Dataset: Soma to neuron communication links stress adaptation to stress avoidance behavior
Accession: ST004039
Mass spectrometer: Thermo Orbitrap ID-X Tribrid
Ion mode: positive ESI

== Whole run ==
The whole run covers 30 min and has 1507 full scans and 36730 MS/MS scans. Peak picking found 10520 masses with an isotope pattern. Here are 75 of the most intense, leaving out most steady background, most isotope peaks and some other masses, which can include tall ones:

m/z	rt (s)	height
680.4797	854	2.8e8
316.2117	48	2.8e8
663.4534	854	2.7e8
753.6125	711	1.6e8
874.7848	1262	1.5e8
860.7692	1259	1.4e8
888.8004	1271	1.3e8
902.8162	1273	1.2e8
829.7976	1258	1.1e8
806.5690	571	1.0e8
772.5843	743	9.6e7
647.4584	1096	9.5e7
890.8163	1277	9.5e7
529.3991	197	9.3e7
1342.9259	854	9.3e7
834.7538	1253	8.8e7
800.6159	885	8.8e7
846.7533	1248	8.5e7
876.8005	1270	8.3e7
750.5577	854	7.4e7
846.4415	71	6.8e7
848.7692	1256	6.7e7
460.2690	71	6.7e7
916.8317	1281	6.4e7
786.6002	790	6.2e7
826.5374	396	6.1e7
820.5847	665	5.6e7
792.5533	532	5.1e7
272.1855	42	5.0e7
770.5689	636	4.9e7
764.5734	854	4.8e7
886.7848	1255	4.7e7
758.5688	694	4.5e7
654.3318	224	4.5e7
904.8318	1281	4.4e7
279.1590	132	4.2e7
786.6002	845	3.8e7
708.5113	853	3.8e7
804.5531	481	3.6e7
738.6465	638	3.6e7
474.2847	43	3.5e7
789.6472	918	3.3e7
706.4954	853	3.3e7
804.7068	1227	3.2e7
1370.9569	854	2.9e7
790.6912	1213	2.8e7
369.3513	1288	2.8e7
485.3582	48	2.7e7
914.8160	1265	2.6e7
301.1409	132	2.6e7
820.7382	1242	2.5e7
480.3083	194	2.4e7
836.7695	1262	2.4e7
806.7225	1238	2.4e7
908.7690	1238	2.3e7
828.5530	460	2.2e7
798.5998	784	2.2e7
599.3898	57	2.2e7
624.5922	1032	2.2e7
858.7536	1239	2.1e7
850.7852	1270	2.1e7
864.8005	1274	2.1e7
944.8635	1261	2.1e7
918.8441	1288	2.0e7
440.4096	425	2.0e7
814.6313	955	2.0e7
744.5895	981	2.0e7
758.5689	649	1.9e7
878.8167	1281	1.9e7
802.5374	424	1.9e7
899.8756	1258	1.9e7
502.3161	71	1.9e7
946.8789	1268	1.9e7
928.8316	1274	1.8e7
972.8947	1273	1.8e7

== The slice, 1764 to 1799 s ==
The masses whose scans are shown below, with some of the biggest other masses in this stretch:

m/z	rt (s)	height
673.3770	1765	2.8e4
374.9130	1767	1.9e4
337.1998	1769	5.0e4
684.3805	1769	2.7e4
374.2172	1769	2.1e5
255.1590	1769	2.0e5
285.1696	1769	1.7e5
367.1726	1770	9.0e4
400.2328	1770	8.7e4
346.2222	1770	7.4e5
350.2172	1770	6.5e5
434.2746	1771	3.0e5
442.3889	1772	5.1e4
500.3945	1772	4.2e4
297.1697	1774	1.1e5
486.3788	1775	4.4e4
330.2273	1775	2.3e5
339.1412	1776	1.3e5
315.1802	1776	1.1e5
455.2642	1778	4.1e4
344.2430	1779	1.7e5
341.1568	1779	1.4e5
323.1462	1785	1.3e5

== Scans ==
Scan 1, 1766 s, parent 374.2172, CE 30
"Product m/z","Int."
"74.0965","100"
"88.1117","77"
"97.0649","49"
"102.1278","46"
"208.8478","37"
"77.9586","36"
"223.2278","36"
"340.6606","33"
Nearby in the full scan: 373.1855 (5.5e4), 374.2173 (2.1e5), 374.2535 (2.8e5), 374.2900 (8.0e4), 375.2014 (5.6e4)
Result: Ion formula probably C18H32NO7+. This scan alone may not settle the call. The spectrum may be mixed.

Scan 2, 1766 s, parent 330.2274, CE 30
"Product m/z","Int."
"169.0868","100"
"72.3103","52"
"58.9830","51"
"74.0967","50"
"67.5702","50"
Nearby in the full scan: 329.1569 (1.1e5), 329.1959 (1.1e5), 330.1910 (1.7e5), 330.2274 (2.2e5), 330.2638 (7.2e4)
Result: Ion formula probably C17H32NO5+. This scan alone may not settle the call. Some main peaks are unassigned, so the spectrum may be mixed. The spectrum may be mixed.

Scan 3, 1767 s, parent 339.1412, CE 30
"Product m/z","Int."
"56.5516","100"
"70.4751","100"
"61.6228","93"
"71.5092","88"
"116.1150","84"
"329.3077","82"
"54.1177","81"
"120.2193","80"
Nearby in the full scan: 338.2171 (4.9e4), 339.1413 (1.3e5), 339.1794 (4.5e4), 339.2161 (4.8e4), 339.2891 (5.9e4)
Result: Composition C15H24NaO7+; not identified further. Another ion of the same compound would help confirm this. Some main peaks are unassigned, so the spectrum may be mixed. The spectrum may be mixed.

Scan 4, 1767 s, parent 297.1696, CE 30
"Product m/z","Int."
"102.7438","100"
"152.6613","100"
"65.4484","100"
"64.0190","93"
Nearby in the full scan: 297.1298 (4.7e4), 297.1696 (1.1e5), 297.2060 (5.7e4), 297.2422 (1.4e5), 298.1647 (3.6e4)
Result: Ion formula probably C16H25O5+. Another ion of the same compound would help confirm this. Some main peaks are unassigned, so the spectrum may be mixed. The spectrum may be mixed.

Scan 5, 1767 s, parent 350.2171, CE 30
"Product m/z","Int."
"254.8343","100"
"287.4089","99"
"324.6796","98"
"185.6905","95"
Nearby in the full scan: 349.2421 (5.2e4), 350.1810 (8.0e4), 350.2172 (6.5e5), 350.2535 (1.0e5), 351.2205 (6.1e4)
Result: Composition C16H32NO7+; not identified further. This scan alone may not settle the call. Some main peaks are unassigned, so the spectrum may be mixed.

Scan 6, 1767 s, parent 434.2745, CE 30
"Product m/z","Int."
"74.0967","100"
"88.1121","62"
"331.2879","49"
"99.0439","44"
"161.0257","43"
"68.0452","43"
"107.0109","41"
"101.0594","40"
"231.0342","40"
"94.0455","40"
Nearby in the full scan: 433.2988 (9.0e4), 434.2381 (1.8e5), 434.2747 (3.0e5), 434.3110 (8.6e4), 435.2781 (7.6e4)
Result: Ion formula probably C21H40NO8+. This scan alone may not settle the call. The spectrum may be mixed.

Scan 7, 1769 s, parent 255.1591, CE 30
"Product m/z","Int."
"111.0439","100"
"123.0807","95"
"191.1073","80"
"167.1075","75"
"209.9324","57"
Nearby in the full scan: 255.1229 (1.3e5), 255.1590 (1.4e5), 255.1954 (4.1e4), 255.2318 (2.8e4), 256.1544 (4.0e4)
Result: Ion formula probably C14H23O4+. This scan alone may not settle the call. The spectrum may be mixed.

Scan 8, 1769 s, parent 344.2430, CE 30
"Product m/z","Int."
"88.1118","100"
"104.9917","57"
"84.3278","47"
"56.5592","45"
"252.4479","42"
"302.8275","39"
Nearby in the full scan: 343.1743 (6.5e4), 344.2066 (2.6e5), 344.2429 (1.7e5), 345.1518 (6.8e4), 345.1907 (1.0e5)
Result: Ion formula probably C18H34NO5+. Some main peaks are unassigned, so the spectrum may be mixed. The spectrum may be mixed.

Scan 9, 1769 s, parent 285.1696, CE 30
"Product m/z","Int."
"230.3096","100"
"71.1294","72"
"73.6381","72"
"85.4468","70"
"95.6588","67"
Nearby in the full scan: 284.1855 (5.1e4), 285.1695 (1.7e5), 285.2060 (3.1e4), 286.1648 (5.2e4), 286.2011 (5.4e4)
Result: Ion formula probably C15H25O5+. Another ion of the same compound would help confirm this. Some main peaks are unassigned, so the spectrum may be mixed.

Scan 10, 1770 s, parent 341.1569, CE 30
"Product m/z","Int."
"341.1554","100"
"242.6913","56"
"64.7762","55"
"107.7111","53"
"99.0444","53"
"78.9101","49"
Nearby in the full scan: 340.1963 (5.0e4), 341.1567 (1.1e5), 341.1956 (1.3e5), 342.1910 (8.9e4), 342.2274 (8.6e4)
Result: Ion formula probably C15H26NaO7+. Another ion of the same compound would help confirm this. Some main peaks are unassigned, so the spectrum may be mixed. The spectrum may be mixed.

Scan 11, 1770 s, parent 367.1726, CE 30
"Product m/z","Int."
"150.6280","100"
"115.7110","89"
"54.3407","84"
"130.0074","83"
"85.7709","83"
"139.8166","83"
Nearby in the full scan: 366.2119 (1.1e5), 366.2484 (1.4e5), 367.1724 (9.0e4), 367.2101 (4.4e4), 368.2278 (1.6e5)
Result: Composition C17H28NaO7+; not identified further. Another ion of the same compound would help confirm this. Some main peaks are unassigned, so the spectrum may be mixed. The spectrum may be mixed.

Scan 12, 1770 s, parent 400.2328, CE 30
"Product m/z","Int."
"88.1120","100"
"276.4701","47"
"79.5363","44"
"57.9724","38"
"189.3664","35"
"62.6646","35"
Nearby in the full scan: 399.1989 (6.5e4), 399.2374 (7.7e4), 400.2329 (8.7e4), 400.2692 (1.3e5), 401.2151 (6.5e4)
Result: Ion formula probably C20H34NO7+. This scan alone may not settle the call. Some main peaks are unassigned, so the spectrum may be mixed. The spectrum may be mixed.

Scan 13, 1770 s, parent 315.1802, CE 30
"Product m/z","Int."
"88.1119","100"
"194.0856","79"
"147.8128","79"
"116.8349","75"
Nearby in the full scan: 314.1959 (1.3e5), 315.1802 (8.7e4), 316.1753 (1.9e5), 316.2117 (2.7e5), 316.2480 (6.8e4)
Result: Ion formula probably C16H27O6+. Another ion of the same compound would help confirm this. Some main peaks are unassigned, so the spectrum may be mixed. The spectrum may be mixed.

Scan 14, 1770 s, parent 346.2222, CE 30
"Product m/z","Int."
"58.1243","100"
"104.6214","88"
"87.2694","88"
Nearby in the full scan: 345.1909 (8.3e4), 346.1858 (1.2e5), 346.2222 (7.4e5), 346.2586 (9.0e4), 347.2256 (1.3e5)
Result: Ion formula probably C17H32NO6+. This scan alone may not settle the call. Some main peaks are unassigned, so the spectrum may be mixed.

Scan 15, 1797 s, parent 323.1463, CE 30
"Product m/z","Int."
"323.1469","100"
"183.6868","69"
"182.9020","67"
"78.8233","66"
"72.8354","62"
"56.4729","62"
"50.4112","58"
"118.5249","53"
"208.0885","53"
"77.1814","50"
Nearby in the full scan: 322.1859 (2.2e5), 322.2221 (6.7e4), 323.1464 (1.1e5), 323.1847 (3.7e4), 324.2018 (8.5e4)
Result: Ion formula probably C15H24NaO6+. Another ion of the same compound would help confirm this. Some main peaks are unassigned, so the spectrum may be mixed. The spectrum may be mixed.

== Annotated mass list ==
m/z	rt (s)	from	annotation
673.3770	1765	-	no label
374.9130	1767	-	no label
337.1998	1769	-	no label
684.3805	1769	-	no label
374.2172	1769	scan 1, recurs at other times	tentatively C18H32NO7+ (the spectrum may be mixed) (perhaps background, or a peak's tail)
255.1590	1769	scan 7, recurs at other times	tentatively C14H23O4+ (the spectrum may be mixed) (perhaps background, or a peak's tail)
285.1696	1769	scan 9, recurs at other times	tentatively C15H25O5+ (the spectrum may be mixed) (perhaps background, or a peak's tail)
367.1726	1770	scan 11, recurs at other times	probably C17H28NaO7+ (the spectrum may be mixed) (perhaps background, or a peak's tail)
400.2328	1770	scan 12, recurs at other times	tentatively C20H34NO7+ (the spectrum may be mixed) (perhaps background, or a peak's tail)
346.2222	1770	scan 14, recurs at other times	tentatively C17H32NO6+ (the spectrum may be mixed) (perhaps background, or a peak's tail)
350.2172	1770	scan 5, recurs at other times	probably C16H32NO7+ (the spectrum may be mixed) (perhaps background, or a peak's tail)
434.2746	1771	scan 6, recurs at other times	tentatively C21H40NO8+ (the spectrum may be mixed) (perhaps background, or a peak's tail)
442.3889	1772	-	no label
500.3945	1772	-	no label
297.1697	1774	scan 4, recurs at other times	tentatively C16H25O5+ (the spectrum may be mixed) (perhaps background, or a peak's tail)
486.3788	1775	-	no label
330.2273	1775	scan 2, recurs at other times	tentatively C17H32NO5+ (the spectrum may be mixed) (perhaps background, or a peak's tail)
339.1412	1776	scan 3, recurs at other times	probably C15H24NaO7+ (the spectrum may be mixed) (perhaps background, or a peak's tail)
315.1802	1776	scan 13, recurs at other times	tentatively C16H27O6+ (the spectrum may be mixed) (perhaps background, or a peak's tail)
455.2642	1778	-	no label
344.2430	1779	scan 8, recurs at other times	tentatively C18H34NO5+ (the spectrum may be mixed) (perhaps background, or a peak's tail)
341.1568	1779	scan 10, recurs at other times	tentatively C15H26NaO7+ (the spectrum may be mixed) (perhaps background, or a peak's tail)
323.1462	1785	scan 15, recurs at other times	tentatively C15H24NaO6+ (the spectrum may be mixed) (perhaps background, or a peak's tail)